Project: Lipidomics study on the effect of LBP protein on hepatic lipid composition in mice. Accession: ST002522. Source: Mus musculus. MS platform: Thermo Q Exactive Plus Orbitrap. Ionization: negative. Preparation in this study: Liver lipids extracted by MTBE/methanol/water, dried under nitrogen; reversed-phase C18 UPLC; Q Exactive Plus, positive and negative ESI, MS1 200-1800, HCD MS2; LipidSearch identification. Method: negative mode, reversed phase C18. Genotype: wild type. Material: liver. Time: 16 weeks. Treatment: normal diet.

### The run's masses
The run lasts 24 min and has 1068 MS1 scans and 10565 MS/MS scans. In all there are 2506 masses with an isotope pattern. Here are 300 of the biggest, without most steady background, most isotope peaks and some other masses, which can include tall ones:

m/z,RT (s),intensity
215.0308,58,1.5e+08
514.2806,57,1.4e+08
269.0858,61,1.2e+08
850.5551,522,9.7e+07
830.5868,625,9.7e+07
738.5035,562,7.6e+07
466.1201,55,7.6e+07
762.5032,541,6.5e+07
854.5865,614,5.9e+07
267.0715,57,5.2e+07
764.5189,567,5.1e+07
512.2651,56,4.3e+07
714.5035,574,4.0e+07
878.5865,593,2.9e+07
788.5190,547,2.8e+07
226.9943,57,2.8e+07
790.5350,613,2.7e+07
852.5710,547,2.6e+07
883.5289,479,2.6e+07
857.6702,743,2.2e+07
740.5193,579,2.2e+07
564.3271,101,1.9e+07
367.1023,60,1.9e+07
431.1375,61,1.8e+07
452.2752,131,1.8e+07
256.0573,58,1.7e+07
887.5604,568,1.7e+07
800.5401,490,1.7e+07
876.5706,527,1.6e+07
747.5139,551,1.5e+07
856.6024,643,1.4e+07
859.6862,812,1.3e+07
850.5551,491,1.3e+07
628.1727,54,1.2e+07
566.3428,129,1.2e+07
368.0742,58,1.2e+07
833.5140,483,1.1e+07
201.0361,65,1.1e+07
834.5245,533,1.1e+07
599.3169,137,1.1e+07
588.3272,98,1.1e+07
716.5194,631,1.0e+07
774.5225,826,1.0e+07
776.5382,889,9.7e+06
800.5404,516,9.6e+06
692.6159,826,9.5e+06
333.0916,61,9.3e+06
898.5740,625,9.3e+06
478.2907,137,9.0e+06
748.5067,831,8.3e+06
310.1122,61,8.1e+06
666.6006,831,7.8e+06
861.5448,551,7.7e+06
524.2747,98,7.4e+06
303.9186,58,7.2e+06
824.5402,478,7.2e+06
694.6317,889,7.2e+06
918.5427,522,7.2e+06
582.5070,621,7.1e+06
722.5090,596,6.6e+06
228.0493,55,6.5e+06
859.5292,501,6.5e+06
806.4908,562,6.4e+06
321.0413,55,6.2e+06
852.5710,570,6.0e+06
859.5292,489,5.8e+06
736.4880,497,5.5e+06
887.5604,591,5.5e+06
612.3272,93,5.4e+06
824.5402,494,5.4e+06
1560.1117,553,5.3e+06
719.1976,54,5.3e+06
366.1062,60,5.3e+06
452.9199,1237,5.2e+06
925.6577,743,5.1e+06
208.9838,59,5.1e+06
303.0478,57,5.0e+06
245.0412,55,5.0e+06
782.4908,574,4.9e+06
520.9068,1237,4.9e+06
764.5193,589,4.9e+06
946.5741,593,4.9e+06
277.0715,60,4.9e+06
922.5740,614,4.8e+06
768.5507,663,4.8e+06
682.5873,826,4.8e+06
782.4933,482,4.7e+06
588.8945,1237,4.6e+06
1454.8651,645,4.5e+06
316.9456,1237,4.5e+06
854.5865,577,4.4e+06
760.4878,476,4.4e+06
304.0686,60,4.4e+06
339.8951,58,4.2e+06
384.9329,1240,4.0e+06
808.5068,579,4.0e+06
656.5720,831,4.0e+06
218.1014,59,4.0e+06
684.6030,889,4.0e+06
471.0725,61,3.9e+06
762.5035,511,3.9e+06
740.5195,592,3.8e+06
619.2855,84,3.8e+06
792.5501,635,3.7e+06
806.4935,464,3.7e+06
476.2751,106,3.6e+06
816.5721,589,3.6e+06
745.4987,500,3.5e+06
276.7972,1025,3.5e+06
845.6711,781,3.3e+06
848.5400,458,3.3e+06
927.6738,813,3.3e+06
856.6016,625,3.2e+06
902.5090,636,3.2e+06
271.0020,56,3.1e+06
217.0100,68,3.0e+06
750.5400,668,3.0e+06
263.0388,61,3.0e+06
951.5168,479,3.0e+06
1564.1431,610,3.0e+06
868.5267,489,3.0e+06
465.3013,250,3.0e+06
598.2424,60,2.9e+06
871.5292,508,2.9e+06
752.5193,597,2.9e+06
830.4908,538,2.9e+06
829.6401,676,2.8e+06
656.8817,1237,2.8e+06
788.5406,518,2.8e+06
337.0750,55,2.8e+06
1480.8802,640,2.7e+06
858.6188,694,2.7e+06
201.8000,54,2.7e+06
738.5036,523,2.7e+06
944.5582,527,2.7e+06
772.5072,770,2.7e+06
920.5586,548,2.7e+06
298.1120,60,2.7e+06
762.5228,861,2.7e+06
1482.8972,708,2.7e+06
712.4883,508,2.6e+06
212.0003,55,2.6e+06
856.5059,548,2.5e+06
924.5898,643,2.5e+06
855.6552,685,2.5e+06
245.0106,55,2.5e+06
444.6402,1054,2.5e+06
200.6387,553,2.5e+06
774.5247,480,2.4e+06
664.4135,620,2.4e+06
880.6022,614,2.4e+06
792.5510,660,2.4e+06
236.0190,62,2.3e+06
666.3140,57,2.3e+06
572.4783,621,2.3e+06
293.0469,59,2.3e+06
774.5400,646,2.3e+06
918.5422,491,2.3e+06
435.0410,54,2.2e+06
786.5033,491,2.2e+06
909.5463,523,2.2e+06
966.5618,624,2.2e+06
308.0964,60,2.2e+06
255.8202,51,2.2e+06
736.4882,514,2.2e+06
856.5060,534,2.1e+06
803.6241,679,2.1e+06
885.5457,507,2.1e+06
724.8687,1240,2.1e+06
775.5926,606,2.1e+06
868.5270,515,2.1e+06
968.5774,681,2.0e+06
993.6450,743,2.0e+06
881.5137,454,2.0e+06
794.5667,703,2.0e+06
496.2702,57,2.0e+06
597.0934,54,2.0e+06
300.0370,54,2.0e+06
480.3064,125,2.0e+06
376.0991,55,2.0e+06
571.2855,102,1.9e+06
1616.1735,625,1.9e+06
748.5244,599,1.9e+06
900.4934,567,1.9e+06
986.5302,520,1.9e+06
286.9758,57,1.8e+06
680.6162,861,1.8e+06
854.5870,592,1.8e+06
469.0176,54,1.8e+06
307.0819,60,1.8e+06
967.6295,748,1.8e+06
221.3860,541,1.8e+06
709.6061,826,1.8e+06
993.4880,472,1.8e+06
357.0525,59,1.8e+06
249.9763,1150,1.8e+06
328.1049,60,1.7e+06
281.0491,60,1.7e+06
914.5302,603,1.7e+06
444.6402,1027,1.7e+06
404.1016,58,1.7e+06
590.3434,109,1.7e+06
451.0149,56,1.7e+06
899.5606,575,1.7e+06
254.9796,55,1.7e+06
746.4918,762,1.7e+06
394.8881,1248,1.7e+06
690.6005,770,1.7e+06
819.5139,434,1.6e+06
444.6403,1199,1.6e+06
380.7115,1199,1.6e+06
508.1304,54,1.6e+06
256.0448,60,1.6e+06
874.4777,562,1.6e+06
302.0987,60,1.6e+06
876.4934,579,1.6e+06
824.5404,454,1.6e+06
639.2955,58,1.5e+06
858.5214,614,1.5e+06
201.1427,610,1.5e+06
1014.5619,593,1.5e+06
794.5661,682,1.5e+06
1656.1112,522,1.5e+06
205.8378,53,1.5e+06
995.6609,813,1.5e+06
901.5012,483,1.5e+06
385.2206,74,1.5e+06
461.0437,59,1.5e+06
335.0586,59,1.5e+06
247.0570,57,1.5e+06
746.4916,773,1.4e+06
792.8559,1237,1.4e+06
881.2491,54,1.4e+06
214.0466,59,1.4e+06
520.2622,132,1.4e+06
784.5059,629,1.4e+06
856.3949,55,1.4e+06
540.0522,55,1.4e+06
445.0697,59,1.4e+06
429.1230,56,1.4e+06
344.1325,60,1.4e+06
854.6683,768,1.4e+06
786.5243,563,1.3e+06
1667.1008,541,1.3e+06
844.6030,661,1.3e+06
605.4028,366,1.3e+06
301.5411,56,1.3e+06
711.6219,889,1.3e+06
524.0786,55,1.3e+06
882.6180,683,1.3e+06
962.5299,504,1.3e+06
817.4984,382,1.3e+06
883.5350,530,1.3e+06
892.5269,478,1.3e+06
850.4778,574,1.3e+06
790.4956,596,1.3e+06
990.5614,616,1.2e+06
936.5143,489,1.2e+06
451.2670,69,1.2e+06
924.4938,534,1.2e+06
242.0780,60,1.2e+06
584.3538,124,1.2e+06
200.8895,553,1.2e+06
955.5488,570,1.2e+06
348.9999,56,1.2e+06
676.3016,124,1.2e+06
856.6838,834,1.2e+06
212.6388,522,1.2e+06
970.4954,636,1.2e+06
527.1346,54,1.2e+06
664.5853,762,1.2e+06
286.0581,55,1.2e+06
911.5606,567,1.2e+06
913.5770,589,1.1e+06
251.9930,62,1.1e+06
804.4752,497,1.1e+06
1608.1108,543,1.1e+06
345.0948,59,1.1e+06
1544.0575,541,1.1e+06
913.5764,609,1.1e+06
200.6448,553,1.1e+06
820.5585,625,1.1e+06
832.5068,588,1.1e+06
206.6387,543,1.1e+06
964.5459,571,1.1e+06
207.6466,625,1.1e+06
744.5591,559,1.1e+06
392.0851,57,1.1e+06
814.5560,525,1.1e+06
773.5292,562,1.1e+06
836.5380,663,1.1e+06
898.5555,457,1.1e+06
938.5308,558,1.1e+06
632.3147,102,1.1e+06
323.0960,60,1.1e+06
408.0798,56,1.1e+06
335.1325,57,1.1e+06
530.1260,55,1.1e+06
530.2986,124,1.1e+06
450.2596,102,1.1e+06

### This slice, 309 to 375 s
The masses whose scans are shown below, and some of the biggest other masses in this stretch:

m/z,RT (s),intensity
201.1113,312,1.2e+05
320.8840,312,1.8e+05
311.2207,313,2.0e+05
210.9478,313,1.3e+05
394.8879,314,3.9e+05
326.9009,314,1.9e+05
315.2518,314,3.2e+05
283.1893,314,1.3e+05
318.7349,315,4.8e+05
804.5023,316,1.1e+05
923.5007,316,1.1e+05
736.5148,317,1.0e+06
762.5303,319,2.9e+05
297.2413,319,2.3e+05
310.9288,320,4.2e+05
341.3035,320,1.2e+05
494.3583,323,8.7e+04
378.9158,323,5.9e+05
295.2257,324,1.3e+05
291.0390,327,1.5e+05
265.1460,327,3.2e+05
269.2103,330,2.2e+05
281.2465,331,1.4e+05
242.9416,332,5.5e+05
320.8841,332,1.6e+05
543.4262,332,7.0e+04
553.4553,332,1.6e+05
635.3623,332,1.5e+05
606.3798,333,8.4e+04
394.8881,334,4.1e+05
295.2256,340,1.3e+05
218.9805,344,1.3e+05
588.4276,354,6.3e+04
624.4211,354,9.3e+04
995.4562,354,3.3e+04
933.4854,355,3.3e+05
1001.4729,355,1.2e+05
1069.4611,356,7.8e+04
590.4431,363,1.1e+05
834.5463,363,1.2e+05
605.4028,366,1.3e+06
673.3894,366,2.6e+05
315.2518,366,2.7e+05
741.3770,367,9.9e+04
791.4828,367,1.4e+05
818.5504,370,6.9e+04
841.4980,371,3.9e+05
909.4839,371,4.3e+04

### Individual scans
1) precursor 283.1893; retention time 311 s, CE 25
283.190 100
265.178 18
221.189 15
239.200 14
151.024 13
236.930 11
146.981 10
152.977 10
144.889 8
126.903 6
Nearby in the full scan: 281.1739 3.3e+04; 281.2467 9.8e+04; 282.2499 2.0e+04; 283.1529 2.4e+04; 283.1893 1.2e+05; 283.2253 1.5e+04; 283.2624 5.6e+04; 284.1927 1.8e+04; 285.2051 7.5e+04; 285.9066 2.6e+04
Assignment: Best ion formula, uncertain: C16H27O4-.

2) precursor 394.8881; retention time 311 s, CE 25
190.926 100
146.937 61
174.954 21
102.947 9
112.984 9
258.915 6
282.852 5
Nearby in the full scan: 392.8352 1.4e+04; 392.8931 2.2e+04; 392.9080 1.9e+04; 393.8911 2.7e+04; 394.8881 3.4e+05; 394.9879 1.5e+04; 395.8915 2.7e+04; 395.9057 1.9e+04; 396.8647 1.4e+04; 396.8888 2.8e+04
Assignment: Reads as inorganic or metal-containing ion.

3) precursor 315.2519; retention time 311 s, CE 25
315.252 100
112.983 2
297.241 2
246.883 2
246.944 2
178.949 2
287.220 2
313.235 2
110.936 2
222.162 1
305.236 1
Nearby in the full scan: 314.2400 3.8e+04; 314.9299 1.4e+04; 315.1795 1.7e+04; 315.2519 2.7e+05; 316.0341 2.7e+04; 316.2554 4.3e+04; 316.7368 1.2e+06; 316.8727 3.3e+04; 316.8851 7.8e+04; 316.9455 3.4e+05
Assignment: Best ion formula, uncertain: C18H35O4-. This scan alone may not settle the call.

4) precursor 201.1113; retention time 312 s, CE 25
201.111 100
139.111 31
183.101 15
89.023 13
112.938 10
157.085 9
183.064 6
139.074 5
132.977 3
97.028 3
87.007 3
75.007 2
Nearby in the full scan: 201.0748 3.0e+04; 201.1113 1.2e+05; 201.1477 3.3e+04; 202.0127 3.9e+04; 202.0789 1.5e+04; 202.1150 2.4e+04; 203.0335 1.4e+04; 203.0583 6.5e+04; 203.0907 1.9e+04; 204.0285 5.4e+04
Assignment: Best ion formula, uncertain: C10H17O4-.
Annotated peaks:
- 201.111 = precursor
- 183.101 = C10H15O3- (H2O lost)
- 157.085 = C8H13O3- (C2H4O lost)
- 139.111 = C9H15O- (CH2O3 lost)
- 97.028 = C5H5O2- (C5H12O2 lost)

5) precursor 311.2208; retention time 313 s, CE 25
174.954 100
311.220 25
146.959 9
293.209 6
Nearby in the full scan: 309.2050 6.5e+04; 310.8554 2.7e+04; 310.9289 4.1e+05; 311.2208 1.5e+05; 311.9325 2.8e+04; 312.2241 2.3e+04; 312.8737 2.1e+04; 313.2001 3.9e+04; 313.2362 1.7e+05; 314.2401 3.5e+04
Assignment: Best ion formula, uncertain: C18H31O4-. Some main peaks are unassigned, so the spectrum may be mixed. The spectrum may be mixed.

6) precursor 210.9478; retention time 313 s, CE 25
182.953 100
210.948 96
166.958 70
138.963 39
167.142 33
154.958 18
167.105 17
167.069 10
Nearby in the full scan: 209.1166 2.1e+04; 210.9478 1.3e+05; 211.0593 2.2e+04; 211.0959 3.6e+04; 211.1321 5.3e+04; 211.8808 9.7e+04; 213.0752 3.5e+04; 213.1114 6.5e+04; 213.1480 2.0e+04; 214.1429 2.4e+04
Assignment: Reads as inorganic or metal-containing ion.

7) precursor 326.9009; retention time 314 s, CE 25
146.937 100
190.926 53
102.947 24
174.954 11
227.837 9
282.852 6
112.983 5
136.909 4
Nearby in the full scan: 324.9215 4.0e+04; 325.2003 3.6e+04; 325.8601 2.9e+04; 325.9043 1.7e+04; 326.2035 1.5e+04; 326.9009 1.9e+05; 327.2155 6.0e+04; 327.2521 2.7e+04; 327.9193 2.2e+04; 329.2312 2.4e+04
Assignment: Reads as inorganic or metal-containing ion.

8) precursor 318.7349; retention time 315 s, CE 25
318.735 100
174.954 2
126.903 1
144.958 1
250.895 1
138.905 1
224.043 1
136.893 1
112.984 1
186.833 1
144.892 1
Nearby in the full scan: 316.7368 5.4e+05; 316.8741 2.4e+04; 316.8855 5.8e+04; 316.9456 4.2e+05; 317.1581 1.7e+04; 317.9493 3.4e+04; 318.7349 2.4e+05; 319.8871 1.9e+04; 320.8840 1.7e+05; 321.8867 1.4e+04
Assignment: Reads as inorganic or metal-containing ion. This scan alone may not settle the call.

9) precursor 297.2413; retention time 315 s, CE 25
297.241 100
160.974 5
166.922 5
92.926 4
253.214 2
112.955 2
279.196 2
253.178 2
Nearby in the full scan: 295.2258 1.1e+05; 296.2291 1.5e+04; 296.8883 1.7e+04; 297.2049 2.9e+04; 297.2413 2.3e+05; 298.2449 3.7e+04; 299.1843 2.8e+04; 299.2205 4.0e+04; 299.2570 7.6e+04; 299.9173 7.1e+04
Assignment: Ion formula C18H33O3-; adduct and structure open. This scan alone may not settle the call.

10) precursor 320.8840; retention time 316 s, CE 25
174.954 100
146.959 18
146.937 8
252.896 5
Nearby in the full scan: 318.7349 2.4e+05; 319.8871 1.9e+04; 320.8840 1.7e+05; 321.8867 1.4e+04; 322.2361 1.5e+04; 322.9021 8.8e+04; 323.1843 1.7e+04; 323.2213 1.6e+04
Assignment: Reads as inorganic or metal-containing ion.

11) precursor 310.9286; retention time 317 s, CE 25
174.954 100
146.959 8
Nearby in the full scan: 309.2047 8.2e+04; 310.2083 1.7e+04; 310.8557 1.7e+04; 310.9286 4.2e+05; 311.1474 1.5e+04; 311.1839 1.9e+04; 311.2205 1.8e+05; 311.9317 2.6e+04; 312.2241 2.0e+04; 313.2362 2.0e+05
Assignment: Reads as inorganic or metal-containing ion.

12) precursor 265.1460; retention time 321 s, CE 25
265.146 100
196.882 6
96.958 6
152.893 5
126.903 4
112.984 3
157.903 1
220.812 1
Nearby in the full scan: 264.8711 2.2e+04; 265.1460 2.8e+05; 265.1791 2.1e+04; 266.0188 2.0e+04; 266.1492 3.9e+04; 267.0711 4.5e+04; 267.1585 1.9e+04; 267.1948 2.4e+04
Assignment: Reads as inorganic or metal-containing ion.

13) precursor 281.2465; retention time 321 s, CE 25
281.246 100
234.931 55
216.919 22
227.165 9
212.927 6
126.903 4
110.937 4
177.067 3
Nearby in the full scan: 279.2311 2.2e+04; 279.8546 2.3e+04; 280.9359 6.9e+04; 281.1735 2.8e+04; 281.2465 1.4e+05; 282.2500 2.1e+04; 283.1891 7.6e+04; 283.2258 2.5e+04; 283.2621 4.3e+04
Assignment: Reads as inorganic or metal-containing ion.

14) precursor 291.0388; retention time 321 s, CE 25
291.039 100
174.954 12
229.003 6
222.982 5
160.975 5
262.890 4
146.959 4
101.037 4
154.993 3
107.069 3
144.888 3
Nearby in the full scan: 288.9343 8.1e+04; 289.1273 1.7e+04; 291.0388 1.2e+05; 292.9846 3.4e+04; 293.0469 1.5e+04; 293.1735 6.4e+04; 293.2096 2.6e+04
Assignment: Reads as inorganic or metal-containing ion. This scan alone may not settle the call.

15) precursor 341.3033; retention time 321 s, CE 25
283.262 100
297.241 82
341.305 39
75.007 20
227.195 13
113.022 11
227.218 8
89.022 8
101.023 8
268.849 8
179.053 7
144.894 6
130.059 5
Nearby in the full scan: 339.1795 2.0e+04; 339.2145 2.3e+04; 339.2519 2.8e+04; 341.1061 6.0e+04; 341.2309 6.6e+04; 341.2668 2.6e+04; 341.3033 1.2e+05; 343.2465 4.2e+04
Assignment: C21H41O3-; most likely C21H42O3 as [M-H]-. No structure assigned. Likely class: Fatty Acyls. This scan alone may not settle the call. The spectrum may be mixed.
Annotated peaks:
- 341.305 = precursor
- 297.241 = C18H33O3- (C3H8 lost)
- 283.262 = C18H35O2- (C3H6O lost)

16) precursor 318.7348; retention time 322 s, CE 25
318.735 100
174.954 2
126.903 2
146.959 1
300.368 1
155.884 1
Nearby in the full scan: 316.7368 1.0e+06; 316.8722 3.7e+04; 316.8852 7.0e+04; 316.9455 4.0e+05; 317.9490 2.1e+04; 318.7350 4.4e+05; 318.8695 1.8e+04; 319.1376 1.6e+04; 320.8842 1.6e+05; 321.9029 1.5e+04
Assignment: Reads as inorganic or metal-containing ion.

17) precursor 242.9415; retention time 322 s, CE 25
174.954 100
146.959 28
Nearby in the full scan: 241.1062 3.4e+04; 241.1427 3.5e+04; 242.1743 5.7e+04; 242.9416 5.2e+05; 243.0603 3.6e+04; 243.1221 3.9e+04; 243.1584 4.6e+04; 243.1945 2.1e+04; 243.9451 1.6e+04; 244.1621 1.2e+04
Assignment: Reads as inorganic or metal-containing ion. This scan alone may not settle the call.

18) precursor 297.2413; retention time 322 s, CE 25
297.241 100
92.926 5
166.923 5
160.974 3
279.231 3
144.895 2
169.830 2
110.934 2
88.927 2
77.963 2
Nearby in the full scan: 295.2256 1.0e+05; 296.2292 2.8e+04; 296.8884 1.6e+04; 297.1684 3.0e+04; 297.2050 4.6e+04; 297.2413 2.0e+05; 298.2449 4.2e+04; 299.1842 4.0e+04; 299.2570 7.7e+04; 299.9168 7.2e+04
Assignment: Ion formula C18H33O3-; adduct and structure open. This scan alone may not settle the call.

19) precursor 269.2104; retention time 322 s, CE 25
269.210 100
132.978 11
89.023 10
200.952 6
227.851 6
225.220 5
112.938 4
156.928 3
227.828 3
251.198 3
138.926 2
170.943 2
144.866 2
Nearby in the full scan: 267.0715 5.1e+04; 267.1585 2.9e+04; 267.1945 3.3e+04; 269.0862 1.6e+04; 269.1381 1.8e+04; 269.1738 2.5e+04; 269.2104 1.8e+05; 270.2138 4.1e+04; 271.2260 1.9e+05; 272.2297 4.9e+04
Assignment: Ion formula C16H29O3-; adduct and structure open. This scan alone may not settle the call.

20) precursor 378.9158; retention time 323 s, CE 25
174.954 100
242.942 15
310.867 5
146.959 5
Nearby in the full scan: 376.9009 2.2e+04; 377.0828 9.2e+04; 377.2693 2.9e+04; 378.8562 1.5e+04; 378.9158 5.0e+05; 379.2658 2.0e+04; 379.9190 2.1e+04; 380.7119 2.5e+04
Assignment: Reads as inorganic or metal-containing ion.

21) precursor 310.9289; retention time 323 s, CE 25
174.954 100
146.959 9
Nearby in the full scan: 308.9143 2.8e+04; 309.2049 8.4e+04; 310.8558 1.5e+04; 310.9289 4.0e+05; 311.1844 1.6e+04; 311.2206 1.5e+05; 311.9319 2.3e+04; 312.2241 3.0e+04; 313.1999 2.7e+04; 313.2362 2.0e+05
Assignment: Reads as inorganic or metal-containing ion.

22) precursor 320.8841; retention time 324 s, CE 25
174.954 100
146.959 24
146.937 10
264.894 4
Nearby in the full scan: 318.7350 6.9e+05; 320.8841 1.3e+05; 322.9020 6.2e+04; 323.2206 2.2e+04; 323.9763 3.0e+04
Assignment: Reads as inorganic or metal-containing ion.

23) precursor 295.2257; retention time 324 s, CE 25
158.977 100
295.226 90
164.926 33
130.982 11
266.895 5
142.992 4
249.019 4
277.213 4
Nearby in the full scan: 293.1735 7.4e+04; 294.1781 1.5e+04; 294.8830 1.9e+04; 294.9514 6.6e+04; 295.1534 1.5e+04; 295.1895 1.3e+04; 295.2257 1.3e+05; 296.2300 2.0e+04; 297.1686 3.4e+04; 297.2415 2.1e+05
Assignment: Reads as inorganic or metal-containing ion.

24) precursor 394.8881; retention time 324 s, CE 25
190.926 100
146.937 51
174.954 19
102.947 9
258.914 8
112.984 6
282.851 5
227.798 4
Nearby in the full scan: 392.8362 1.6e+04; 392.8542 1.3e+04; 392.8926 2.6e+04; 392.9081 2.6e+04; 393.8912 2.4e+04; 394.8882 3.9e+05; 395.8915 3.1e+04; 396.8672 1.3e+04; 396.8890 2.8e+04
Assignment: Reads as inorganic or metal-containing ion.

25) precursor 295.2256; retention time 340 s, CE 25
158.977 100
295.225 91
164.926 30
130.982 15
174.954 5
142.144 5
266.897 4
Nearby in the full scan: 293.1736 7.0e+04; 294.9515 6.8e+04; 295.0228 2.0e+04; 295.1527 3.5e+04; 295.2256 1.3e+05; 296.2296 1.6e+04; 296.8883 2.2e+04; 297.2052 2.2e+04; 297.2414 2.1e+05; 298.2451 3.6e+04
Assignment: Reads as inorganic or metal-containing ion.

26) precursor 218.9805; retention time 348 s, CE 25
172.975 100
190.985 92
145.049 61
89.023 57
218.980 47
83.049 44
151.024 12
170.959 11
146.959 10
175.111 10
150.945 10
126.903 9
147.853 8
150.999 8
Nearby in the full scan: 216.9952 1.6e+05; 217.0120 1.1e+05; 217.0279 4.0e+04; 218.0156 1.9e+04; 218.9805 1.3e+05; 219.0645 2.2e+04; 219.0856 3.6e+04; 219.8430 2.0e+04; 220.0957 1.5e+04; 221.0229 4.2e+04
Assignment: Reads as inorganic or metal-containing ion.

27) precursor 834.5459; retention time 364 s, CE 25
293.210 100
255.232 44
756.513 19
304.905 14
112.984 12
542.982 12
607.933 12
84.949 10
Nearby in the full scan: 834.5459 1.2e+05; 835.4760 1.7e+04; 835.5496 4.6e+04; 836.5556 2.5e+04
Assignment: Best ion formula, uncertain: C43H81NO12P-. Likely class: Glycerophospholipids.
Annotated peaks:
- 756.513 = C41H75NO9P- (C2H6O3 lost)
- 293.210 = C18H29O3-
- 255.232 = C16H31O2-

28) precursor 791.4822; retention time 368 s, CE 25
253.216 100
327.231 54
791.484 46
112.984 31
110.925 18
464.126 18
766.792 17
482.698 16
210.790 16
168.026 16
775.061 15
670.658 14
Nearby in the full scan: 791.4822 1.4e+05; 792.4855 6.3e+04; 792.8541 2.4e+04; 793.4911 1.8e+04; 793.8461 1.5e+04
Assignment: Best ion formula, uncertain: C44H72O10P-.
Annotated peaks:
- 791.484 = precursor
- 327.231 = C22H31O2-
- 253.216 = C16H29O2-

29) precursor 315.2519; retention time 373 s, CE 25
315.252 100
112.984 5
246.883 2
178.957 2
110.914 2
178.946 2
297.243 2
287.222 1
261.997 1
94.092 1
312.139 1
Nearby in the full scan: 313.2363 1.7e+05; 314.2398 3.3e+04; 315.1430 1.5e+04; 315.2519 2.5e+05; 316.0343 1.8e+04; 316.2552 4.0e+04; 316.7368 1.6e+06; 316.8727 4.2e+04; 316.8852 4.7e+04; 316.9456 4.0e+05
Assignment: Best ion formula, uncertain: C18H35O4-. Another ion of the same compound would help confirm this.

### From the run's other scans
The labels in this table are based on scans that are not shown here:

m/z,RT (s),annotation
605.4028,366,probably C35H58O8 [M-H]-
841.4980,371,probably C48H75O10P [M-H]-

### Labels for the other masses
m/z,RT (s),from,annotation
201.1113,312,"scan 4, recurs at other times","tentatively C10H17O4- (perhaps background, or a peak's tail)"
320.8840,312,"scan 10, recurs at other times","probably an inorganic or metal-containing ion (perhaps background, or a peak's tail)"
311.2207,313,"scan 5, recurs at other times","tentatively C18H31O4- (the spectrum may be mixed) (perhaps background, or a peak's tail)"
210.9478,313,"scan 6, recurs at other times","probably an inorganic or metal-containing ion (perhaps background, or a peak's tail)"
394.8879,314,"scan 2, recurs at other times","probably an inorganic or metal-containing ion (perhaps background, or a peak's tail)"
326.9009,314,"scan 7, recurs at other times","probably an inorganic or metal-containing ion (perhaps background, or a peak's tail)"
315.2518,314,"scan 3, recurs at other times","tentatively C18H35O4- (perhaps background, or a peak's tail)"
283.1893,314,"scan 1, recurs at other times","tentatively C16H27O4- (perhaps background, or a peak's tail)"
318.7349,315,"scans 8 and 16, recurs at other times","probably an inorganic or metal-containing ion (perhaps background, or a peak's tail)"
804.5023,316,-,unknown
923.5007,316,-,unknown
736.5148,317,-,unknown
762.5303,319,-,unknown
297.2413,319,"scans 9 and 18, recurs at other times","probably C18H33O3- (perhaps background, or a peak's tail)"
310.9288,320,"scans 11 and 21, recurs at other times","probably an inorganic or metal-containing ion (perhaps background, or a peak's tail)"
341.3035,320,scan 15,probably C21H42O3 [M-H]- (the spectrum may be mixed)
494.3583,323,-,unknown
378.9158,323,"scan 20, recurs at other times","probably an inorganic or metal-containing ion (perhaps background, or a peak's tail)"
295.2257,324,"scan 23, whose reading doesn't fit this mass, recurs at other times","unknown (perhaps background, or a peak's tail)"
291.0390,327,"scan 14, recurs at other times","probably an inorganic or metal-containing ion (perhaps background, or a peak's tail)"
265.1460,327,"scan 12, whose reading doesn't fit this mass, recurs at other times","unknown (perhaps background, or a peak's tail)"
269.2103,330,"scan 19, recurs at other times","probably C16H29O3- (perhaps background, or a peak's tail)"
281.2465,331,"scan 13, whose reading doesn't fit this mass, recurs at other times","unknown (perhaps background, or a peak's tail)"
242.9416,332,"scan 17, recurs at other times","probably an inorganic or metal-containing ion (perhaps background, or a peak's tail)"
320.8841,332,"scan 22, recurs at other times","probably an inorganic or metal-containing ion (perhaps background, or a peak's tail)"
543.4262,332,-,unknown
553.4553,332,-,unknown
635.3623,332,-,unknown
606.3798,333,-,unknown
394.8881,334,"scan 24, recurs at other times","probably an inorganic or metal-containing ion (perhaps background, or a peak's tail)"
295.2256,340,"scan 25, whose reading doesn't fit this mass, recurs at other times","unknown (perhaps background, or a peak's tail)"
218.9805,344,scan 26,probably an inorganic or metal-containing ion
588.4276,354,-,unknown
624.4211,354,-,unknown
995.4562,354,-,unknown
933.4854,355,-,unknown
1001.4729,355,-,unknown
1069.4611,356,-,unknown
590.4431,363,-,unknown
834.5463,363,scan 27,tentatively C43H81NO12P-
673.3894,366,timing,probably [M-H+HCOONa]- of the molecule that gives 605.4028 (C35H58O8)
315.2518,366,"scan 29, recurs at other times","tentatively C18H35O4- (perhaps background, or a peak's tail)"
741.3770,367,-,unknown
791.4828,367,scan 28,tentatively C44H72O10P-
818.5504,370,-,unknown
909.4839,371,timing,probably [M-H+HCOONa]- of the molecule that gives 841.4980 (C48H75O10P)

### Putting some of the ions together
- At 366 s, 2 masses probably come from one molecule, C35H58O8: 605.4028 [M-H]- and 673.3894 [M-H+HCOONa]-.
- At 371 s, 2 masses probably come from one molecule, C48H75O10P: 841.4980 [M-H]- and 909.4839 [M-H+HCOONa]-.